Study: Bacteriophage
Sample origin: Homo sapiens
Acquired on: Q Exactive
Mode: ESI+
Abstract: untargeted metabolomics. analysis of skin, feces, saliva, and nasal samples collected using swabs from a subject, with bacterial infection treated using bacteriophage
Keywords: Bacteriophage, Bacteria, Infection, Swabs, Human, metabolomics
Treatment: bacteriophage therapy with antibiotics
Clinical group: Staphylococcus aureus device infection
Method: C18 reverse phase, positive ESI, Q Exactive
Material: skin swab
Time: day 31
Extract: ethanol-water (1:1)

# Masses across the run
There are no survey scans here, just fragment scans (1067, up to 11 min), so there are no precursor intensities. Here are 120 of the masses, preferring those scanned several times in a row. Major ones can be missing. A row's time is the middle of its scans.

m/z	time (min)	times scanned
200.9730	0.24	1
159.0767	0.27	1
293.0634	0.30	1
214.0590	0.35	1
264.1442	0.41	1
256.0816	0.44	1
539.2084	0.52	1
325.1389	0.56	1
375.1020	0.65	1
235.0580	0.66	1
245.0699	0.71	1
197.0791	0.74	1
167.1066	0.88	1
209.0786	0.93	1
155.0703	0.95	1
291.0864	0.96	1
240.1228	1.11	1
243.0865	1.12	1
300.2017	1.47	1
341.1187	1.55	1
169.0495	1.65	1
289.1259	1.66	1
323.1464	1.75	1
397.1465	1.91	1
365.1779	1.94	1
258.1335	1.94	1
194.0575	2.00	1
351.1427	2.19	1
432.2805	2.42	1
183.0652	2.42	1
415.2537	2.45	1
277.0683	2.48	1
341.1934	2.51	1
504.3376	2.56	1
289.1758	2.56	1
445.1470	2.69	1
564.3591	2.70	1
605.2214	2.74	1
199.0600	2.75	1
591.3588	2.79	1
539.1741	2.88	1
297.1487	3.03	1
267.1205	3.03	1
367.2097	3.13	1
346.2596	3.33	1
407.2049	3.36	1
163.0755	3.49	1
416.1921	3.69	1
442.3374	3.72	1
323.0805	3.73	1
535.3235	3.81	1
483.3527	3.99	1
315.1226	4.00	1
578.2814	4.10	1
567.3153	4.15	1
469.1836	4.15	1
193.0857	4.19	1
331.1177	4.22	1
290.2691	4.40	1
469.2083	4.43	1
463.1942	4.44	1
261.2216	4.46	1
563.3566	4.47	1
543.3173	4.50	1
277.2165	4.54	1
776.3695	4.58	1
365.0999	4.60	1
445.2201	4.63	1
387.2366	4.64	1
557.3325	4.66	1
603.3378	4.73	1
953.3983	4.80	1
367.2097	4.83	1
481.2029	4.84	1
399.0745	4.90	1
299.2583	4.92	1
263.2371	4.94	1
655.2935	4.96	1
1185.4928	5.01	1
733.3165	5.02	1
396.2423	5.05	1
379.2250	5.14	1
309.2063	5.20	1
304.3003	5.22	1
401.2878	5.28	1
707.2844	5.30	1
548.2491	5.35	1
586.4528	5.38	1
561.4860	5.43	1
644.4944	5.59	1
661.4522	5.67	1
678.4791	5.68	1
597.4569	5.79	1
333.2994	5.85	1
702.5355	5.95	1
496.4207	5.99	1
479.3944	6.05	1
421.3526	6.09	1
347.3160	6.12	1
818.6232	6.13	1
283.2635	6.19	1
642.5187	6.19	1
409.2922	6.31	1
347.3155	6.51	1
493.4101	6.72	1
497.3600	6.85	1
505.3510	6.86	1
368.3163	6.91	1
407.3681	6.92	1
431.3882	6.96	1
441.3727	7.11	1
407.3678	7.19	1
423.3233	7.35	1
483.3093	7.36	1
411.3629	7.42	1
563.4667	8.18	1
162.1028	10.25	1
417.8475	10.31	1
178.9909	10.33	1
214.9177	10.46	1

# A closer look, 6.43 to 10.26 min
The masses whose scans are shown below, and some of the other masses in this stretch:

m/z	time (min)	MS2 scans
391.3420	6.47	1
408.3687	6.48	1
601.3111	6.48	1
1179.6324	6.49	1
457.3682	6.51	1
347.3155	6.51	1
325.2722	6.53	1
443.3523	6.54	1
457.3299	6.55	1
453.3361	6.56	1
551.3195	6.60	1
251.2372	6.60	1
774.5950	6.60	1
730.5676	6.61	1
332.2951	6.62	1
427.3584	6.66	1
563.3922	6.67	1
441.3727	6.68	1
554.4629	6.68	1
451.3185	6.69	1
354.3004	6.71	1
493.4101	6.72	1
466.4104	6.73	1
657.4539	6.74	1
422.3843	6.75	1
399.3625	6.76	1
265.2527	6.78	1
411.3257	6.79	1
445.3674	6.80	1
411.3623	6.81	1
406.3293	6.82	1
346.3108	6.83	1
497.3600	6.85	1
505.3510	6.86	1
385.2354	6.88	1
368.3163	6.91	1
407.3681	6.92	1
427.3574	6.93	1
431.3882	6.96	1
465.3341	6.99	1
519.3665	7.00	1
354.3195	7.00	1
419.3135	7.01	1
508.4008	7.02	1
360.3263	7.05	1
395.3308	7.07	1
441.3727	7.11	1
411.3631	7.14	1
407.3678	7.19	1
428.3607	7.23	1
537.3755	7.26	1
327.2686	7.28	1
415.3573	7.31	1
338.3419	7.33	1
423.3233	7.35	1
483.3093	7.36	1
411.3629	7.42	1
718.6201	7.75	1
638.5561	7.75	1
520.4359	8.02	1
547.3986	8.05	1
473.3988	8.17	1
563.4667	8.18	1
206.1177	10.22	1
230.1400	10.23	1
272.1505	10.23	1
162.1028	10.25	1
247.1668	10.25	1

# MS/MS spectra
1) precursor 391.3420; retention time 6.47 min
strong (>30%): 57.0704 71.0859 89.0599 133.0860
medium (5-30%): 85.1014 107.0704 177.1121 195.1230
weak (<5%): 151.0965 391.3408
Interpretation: Ion formula C22H47O5+; adduct and structure open. (p = 1.00). Likely class: Organooxygen compounds.
Peaks:
57.0704 = C4H9+
71.0859 = C5H11+
85.1014 = C6H13+
107.0704 = C4H11O3+
151.0965 = C6H15O4+
195.1230 = C8H19O5+
391.3408 = precursor

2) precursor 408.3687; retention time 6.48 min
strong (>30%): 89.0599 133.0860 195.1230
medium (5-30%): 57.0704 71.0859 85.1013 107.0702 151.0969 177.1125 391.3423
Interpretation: [M+NH4]+ of C22H46O5; a weak lead is 2-[2-[2-(2-tetradecoxyethoxy)ethoxy]ethoxy]ethanol, CCCCCCCCCCCCCCOCCOCCOCCOCCO or something close to it. (p = 0.69). Likely class: Organooxygen compounds.
Peaks:
57.0704 = C4H9+
71.0859 = C5H11+
85.1013 = C6H13+
107.0702 = C4H11O3+
151.0969 = C6H15O4+
195.1230 = C8H19O5+
391.3423 = C22H47O5+

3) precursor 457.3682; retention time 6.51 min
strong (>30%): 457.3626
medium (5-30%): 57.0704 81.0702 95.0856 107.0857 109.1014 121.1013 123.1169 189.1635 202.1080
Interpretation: Level 3: C30H48O3 | [M+H]+ | Oleanolic acid or isomer | CC1(C)CCC2(C(=O)O)CCC3(C)C(=CCC4C5(C)CCC(O)C(C)(C)C5CCC43C)C2C1 Ambiguous: Alpha-Boswellic acid (CC1(C)CCC2(C)CCC3(C)C(=CCC4C5(C)CCC(O)C(C)(C(=O)O)C5CCC43C)C2C1) fits too. Belongs to Lipids and lipid-like molecules / Prenol lipids.
Peaks:
57.0704 = C4H9+
81.0702 = C6H9+
95.0856 = C7H11+
107.0857 = C8H11+
109.1014 = C8H13+
121.1013 = C9H13+
123.1169 = C9H15+
189.1635 = C14H21+

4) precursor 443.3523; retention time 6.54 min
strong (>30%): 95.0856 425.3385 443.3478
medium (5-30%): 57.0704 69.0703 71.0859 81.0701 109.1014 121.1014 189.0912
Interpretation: Small ions: 121.1014 C9H13+, 109.1014 C8H13+, 95.0856 C7H11+, 81.0701 C6H9+, 71.0859 C5H11+, 69.0703 C5H9+, 57.0704 C4H9+.

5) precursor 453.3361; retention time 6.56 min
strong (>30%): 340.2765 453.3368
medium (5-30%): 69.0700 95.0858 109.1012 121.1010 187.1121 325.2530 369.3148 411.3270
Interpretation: Ion formula probably C30H45O3+. (p = 0.56).
Peaks:
69.0700 = C5H9+
95.0858 = C7H11+
109.1012 = C8H13+
121.1010 = C9H13+
187.1121 = C13H15O+
325.2530 = C23H33O+
340.2765 = C24H36O+•
369.3148 = C26H41O+
411.3270 = C28H43O2+
453.3368 = precursor

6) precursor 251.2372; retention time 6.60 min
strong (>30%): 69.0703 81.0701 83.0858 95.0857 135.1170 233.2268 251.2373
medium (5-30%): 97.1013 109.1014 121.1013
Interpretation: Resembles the [M+H-H2O]+ spectrum of FA 18:1 (m/z 265.2526); the precursor differs by -CH2. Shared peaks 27, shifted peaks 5. Ion formula C17H31O+.
Peaks:
69.0703 = C5H9+
81.0701 = C6H9+
83.0858 = C6H11+
95.0857 = C7H11+
97.1013 = C7H13+
109.1014 = C8H13+
121.1013 = C9H13+
135.1170 = C10H15+
233.2268 = C17H29+
251.2373 = precursor

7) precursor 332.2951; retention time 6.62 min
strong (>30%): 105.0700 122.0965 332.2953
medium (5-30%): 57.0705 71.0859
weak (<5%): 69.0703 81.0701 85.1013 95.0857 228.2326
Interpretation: Likely formula C22H37NO ([M+H]+, ion C22H38NO+). (p = 0.99). Likely class: Fatty Acyls.
Peaks:
57.0705 = C4H9+
71.0859 = C5H11+
95.0857 = C7H11+
105.0700 = C8H9+
122.0965 = C8H12N+
332.2953 = precursor

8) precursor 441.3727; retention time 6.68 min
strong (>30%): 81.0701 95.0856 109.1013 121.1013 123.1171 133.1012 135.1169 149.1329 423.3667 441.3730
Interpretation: Likely formula C30H48O2 ([M+H]+, ion C30H49O2+). (p = 0.83). Likely class: Prenol lipids.
Possible structures for C30H48O2 [M+H]+ (probability):
allobetulone, CC1(C)CCC23CCC4(C)C(CCC5C6(C)CCC(=O)C(C)(C)C6CCC54C)C2C1OC3 8%
Canophyllal, CC1C(=O)CCC2C1(C)CCC1C2(C)CCC2(C)C3CC(C)(C)CCC3(C=O)CCC12C 6%
something else 86%
Peaks:
81.0701 = C6H9+
95.0856 = C7H11+
109.1013 = C8H13+
121.1013 = C9H13+
123.1171 = C9H15+
133.1012 = C10H13+
135.1169 = C10H15+
149.1329 = C11H17+
441.3730 = precursor

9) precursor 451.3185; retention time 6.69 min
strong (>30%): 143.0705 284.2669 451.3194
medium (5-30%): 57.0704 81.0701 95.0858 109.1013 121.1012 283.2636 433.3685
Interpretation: Ion formula probably C28H44NaO3+. Another ion of the same compound would help confirm this. (p = 0.53).
Peaks:
57.0704 = C4H9+
81.0701 = C6H9+
95.0858 = C7H11+
109.1013 = C8H13+
121.1012 = C9H13+
143.0705 = C7H11O3+
283.2636 = C18H35O2+
451.3194 = precursor

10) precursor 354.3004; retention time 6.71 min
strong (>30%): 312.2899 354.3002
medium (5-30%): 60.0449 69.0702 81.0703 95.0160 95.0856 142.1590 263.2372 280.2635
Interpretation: Likely formula C21H39NO3 ([M+H]+, ion C21H40NO3+). (p = 0.72). Likely class: Fatty Acyls. A better scan would help confirm this.
Possible structures (probability):
methyl 10-acetamido-9-hydroxyoctadecanoate, CCCCCCCCC(NC(C)=O)C(O)CCCCCCCC(=O)OC as [M+H-H2O]+ 16%
CCCCCCCCC1N=C(C)OC1CCCCCCCC(=O)OC as [M+H]+ 7%
methyl 8-[(2S,3R)-1-acetyl-3-octylaziridin-2-yl]octanoate, CCCCCCCCC1C(CCCCCCCC(=O)OC)N1C(C)=O as [M+H]+ 7%
CCCCCCCCC1OC(C)=NC1CCCCCCCC(=O)OC as [M+H]+ 6%
something else 64%
Peaks:
60.0449 = C2H6NO+
69.0702 = C5H9+
81.0703 = C6H9+
95.0856 = C7H11+
142.1590 = C9H20N+
263.2372 = C18H31O+
280.2635 = C18H34NO+
312.2899 = C19H38NO2+
354.3002 = precursor

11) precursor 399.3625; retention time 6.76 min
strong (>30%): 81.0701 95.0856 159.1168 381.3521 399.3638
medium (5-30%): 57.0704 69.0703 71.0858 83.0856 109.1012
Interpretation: Ion formula C28H47O+; adduct and structure open. (p = 1.00). Likely class: Steroids and steroid derivatives.
Peaks:
57.0704 = C4H9+
69.0703 = C5H9+
71.0858 = C5H11+
81.0701 = C6H9+
83.0856 = C6H11+
95.0856 = C7H11+
109.1012 = C8H13+
159.1168 = C12H15+
381.3521 = C28H45+
399.3638 = precursor

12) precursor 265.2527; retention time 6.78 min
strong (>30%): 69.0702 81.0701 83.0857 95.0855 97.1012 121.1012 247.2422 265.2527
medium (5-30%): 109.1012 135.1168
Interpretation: Ion formula C18H33O+; adduct and structure open. (p = 1.00). Likely class: Fatty Acyls.
Peaks:
69.0702 = C5H9+
81.0701 = C6H9+
83.0857 = C6H11+
95.0855 = C7H11+
97.1012 = C7H13+
109.1012 = C8H13+
121.1012 = C9H13+
135.1168 = C10H15+
247.2422 = C18H31+
265.2527 = precursor

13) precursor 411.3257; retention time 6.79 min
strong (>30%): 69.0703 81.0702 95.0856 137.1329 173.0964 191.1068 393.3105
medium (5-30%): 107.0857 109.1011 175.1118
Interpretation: [M+H]+ of C28H42O2; a weak lead is CC(C)C(C)C=CC(C)C1CCC2C3=C(CCC21C)C1(C)CCC(O)CC1=CC3=O or something close to it. (p = 0.52). Likely class: Steroids and steroid derivatives.
Possible structures (probability):
CC(C)C(C)C=CC(C)C1CCC2C3=C(CCC21C)C1(C)CCC(O)CC1=CC3=O as [M+H]+ 44%
Ergosterol peroxide, CC(C)C(C)C=CC(C)C1CCC2C1(C)CCC1C23C=CC2(CC(O)CCC12C)OO3 as [M+H-H2O]+ 4%
something else 52%
Peaks:
69.0703 = C5H9+
81.0702 = C6H9+
95.0856 = C7H11+
107.0857 = C8H11+
109.1011 = C8H13+
137.1329 = C10H17+
173.0964 = C12H13O+
175.1118 = C12H15O+
191.1068 = C12H15O2+

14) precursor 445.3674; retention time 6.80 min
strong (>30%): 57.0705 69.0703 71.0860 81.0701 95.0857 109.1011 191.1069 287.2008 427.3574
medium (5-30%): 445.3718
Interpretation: Level 3: related to the [M+H]+ ion of Ergosterol peroxide, CC(C)C(C)C=CC(C)C1CCC2C1(C)CCC1C23C=CC2(CC(O)CCC12C)OO3, with +CH4 (+16.0313 Da). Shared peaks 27, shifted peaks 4. Formula C29H48O3, [M+H]+. The scaffold is a hypothesis.
Peaks:
57.0705 = C4H9+
69.0703 = C5H9+
71.0860 = C5H11+
81.0701 = C6H9+
95.0857 = C7H11+
109.1011 = C8H13+
191.1069 = C12H15O2+
427.3574 = C29H47O2+
445.3718 = precursor

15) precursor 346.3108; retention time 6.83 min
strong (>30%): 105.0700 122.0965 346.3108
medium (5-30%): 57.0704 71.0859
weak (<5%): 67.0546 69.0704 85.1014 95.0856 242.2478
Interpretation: Likely formula C23H39NO ([M+H]+, ion C23H40NO+). (p = 0.98). Likely class: Fatty Acyls.
Possible structures for C23H39NO [M+H]+ (probability):
N-(2-phenylethyl)pentadecanamide, CCCCCCCCCCCCCCC(=O)NCCc1ccccc1 5%
something else 95%
Peaks:
57.0704 = C4H9+
71.0859 = C5H11+
105.0700 = C8H9+
122.0965 = C8H12N+
346.3108 = precursor

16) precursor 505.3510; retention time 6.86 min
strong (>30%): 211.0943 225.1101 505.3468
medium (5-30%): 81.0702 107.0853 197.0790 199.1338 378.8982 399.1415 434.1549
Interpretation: Formula candidates: C28H50NaO6+, score 0.09. Small ions: 107.0853 C8H11+, 81.0702 C6H9+.

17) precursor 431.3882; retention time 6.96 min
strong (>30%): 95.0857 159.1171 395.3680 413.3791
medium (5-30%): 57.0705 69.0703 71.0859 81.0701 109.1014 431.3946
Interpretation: Likely formula C29H50O2 ([M+H]+, ion C29H51O2+). (p = 0.95). Likely class: Steroids and steroid derivatives.
Possible structures for C29H50O2 [M+H]+ (probability):
Stigmast-4-ene-3,6-diol, CCC(CCC(C)C1CCC2C3CC(O)C4=CC(O)CCC4(C)C3CCC12C)C(C)C 19%
CCC(CCC(C)C1CCC2C3CC4OC45CC(O)CCC5(C)C3CCC12C)C(C)C 4%
24-Ethylcholest-14-ene-3,16-diol, CCC(CCC(C)C1C(O)C=C2C3CCC4CC(O)CCC4(C)C3CCC21C)C(C)C 4%
something else 73%
Peaks:
57.0705 = C4H9+
69.0703 = C5H9+
71.0859 = C5H11+
81.0701 = C6H9+
95.0857 = C7H11+
109.1014 = C8H13+
159.1171 = C12H15+
395.3680 = C29H47+
413.3791 = C29H49O+

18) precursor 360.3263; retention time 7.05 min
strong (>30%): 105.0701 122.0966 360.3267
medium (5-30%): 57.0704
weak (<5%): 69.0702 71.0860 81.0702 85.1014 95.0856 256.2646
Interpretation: Likely formula C24H41NO ([M+H]+, ion C24H42NO+). (p = 0.99).
Peaks:
57.0704 = C4H9+
71.0860 = C5H11+
105.0701 = C8H9+
122.0966 = C8H12N+
360.3267 = precursor

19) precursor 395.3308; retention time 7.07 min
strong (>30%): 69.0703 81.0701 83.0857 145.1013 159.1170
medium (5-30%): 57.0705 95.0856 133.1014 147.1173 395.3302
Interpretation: Ion formula C28H43O+; adduct and structure open. (p = 1.00). Likely class: Steroids and steroid derivatives.
Peaks:
57.0705 = C4H9+
69.0703 = C5H9+
81.0701 = C6H9+
83.0857 = C6H11+
95.0856 = C7H11+
133.1014 = C10H13+
145.1013 = C11H13+
147.1173 = C11H15+
159.1170 = C12H15+
395.3302 = precursor

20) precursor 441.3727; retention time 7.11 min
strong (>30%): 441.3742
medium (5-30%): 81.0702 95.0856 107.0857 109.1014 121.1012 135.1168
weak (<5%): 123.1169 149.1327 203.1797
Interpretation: Ion formula C30H49O2+; adduct and structure open. (p = 1.00). Likely class: Prenol lipids.
Peaks:
81.0702 = C6H9+
95.0856 = C7H11+
107.0857 = C8H11+
109.1014 = C8H13+
121.1012 = C9H13+
123.1169 = C9H15+
135.1168 = C10H15+
149.1327 = C11H17+
203.1797 = C15H23+
441.3742 = precursor

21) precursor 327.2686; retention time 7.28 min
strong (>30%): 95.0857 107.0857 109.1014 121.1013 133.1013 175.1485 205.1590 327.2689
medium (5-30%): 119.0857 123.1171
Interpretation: Ion formula C23H35O+; adduct and structure open. (p = 0.99).
Peaks:
95.0857 = C7H11+
107.0857 = C8H11+
109.1014 = C8H13+
119.0857 = C9H11+
121.1013 = C9H13+
123.1171 = C9H15+
133.1013 = C10H13+
175.1485 = C13H19+
205.1590 = C14H21O+
327.2689 = precursor

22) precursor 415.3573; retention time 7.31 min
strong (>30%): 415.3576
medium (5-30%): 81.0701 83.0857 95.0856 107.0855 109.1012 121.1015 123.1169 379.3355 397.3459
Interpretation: Likely formula C28H46O2 ([M+H]+, ion C28H47O2+). (p = 0.83).
Possible structures for C28H46O2 [M+H]+ (probability):
7-Ketocampesterol, CC(C)C(C)CCC(C)C1CCC2C3C(=O)C=C4CC(O)CCC4(C)C3CCC12C 12%
CC(C)C(C)CCC(C)C1CCC2C3C(C=O)=C4CC(O)CCC4(C)C3CCC12C 10%
5a-Campestan-3,6-dion, CC(C)C(C)CCC(C)C1CCC2C3CC(=O)C4CC(=O)CCC4(C)C3CCC12C 4%
CCC(CCCC1CCC2C3C(=O)C=C4CC(O)CCC4(C)C3CCC12C)C(C)C 4%
CC(CCCC(C)(C)C)C1CCC2C3C(=O)C=C4CC(O)CCC4(C)C3CCC12C 3%
something else 67%
Peaks:
81.0701 = C6H9+
83.0857 = C6H11+
95.0856 = C7H11+
107.0855 = C8H11+
109.1012 = C8H13+
121.1015 = C9H13+
123.1169 = C9H15+
379.3355 = C28H43+
397.3459 = C28H45O+
415.3576 = precursor

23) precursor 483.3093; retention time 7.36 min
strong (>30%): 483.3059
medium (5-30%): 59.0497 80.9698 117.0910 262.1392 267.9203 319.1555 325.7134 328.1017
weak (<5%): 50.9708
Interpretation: Small ions: 117.0910 C6H13O2+, 59.0497 C3H7O+.

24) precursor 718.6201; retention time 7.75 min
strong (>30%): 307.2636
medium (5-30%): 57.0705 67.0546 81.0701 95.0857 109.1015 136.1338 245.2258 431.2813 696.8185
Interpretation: Formula candidates: C41H84NO8+, score 0.80. If C41H84NO8+: fragments: 307.2636 C20H35O2+, 245.2258 C18H29+, 109.1015 C8H13+, 95.0857 C7H11+, 81.0701 C6H9+, 67.0546 C5H7+, 57.0705 C4H9+.

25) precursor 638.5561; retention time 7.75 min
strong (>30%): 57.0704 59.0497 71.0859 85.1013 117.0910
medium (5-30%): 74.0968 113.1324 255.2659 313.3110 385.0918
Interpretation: Likely formula C35H72O8 ([M+NH4]+, ion C35H76NO8+). (p = 0.87). Likely class: Organooxygen compounds.
Possible structures for C35H72O8 [M+NH4]+ (probability):
CCCCCCCCCCCCCCOCC(C)OCC(C)OCC(C)OCC(C)OCC(C)OCC(C)OCC(C)O (in silico) 16%
something else 84%
Peaks:
57.0704 = C4H9+
59.0497 = C3H7O+
71.0859 = C5H11+
85.1013 = C6H13+
113.1324 = C8H17+
117.0910 = C6H13O2+
313.3110 = C20H41O2+

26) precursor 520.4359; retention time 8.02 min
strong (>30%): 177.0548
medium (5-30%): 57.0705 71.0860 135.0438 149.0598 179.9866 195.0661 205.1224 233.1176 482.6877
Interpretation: Likely formula C32H54O4 ([M+NH4]+, ion C32H58NO4+). (p = 0.92).
Peaks:
57.0705 = C4H9+
71.0860 = C5H11+
135.0438 = C8H7O2+
149.0598 = C9H9O2+
177.0548 = C10H9O3+
195.0661 = C10H11O4+
205.1224 = C13H17O2+
233.1176 = C14H17O3+

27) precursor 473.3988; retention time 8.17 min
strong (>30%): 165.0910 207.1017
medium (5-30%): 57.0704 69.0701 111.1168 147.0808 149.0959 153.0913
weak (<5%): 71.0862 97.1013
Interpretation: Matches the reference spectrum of alpha-TOCHOPHERYL ACETATE. Formula C31H52O3, ion [M+H]+, structure O=C(C)Oc1c(C)c(C)c2c(c1C)CCC(C)(CCCC(C)CCCC(C)CCCC(C)C)O2. Chain, branch and double-bond positions are not determined.
Peaks:
57.0704 = C4H9+
69.0701 = C5H9+
71.0862 = C5H11+
97.1013 = C7H13+
111.1168 = C8H15+
147.0808 = C10H11O+
149.0959 = C10H13O+
153.0913 = C9H13O2+
165.0910 = C10H13O2+
207.1017 = C12H15O3+

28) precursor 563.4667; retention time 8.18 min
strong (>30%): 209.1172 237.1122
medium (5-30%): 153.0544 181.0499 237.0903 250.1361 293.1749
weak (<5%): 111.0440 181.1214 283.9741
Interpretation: Likely formula C35H62O5 ([M+H]+, ion C35H63O5+). (p = 0.95).
Peaks:
111.0440 = C6H7O2+
153.0544 = C8H9O3+
181.0499 = C9H9O4+
209.1172 = C12H17O3+
237.1122 = C13H17O4+
293.1749 = C17H25O4+

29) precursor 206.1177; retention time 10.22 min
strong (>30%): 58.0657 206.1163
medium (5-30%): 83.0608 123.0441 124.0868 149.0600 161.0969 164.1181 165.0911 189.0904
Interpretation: Ion formula C12H16NO2+; adduct and structure open. (p = 0.99).
Peaks:
58.0657 = C3H8N+
123.0441 = C7H7O2+
149.0600 = C9H9O2+
161.0969 = C11H13O+
165.0911 = C10H13O2+
189.0904 = C12H13O2+
206.1163 = precursor

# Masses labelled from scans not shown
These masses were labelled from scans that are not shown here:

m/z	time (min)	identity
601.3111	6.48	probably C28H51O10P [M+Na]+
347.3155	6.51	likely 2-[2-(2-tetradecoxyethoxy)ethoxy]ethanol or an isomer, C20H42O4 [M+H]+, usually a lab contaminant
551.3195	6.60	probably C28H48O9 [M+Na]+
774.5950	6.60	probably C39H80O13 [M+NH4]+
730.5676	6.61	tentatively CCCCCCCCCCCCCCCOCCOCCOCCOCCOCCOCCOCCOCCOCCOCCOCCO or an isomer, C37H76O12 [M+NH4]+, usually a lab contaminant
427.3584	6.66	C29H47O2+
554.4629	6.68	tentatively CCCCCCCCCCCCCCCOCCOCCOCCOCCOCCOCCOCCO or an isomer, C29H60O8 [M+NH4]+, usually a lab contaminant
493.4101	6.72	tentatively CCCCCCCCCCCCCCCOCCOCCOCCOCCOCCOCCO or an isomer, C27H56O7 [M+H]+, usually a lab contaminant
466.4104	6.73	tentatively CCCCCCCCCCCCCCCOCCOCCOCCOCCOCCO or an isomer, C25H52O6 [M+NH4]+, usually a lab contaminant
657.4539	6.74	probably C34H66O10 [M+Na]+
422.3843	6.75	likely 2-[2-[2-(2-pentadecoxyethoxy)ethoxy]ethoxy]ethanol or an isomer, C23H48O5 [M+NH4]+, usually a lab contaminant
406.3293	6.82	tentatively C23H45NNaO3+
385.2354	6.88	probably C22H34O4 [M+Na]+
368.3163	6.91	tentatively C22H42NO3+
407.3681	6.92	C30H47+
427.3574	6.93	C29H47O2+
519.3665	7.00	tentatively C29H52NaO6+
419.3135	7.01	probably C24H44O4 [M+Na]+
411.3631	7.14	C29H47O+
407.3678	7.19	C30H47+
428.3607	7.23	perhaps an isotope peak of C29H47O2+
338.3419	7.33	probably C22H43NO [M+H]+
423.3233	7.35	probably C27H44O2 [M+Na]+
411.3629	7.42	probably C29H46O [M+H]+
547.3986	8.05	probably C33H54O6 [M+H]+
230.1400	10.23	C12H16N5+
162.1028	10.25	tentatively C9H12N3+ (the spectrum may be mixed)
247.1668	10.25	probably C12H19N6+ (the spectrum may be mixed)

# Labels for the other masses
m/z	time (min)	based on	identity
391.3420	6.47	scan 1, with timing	probably [M+H]+ of the molecule that gives 408.3687 (C22H46O5), usually a lab contaminant
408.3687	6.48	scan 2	tentatively 2-[2-[2-(2-tetradecoxyethoxy)ethoxy]ethoxy]ethanol or an isomer, C22H46O5 [M+NH4]+, usually a lab contaminant
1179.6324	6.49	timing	probably [2M+Na]+ of the molecule that gives 601.3111 (C28H51O10P)
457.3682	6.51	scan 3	tentatively Oleanolic acid or an isomer, C30H48O3 [M+H]+
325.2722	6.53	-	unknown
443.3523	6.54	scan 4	unknown
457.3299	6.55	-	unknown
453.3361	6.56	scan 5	tentatively C30H45O3+
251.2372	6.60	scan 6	C17H31O+
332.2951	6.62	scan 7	probably C22H37NO [M+H]+
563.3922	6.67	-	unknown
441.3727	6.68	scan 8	probably C30H48O2 [M+H]+
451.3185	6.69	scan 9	tentatively C28H44NaO3+
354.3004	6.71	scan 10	probably C21H39NO3 [M+H]+
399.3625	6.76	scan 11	C28H47O+
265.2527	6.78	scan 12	C18H33O+
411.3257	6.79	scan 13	tentatively CC(C)C(C)C=CC(C)C1CCC2C3=C(CCC21C)C1(C)CCC(O)CC1=CC3=O or an isomer, C28H42O2 [M+H]+
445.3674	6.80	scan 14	probably C29H48O3 [M+H]+
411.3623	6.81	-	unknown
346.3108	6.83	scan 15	probably C23H39NO [M+H]+
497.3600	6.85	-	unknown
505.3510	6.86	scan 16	unknown
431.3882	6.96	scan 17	probably C29H50O2 [M+H]+
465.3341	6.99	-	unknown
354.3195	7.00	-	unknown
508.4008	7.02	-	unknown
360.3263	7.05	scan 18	probably C24H41NO [M+H]+
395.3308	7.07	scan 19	C28H43O+
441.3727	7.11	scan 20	C30H49O2+
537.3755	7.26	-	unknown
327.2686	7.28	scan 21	C23H35O+
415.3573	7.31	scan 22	probably C28H46O2 [M+H]+
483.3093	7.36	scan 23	unknown
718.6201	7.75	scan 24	unknown
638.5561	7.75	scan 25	probably C35H72O8 [M+NH4]+
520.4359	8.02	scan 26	probably C32H54O4 [M+NH4]+
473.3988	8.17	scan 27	putatively alpha-TOCHOPHERYL ACETATE or an isomer, C31H52O3 [M+H]+
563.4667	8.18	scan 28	probably C35H62O5 [M+H]+
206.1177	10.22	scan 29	C12H16NO2+
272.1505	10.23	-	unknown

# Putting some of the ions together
- At 6.48 min, 2 masses probably come from one molecule, tentatively 2-[2-[2-(2-tetradecoxyethoxy)ethoxy]ethoxy]ethanol or an isomer (C22H46O5), usually a lab contaminant: 408.3687 [M+NH4]+ and 391.3420 [M+H]+.
- At 6.48 min, 2 masses probably come from one molecule, C28H51O10P: 601.3111 [M+Na]+ and 1179.6324 [2M+Na]+.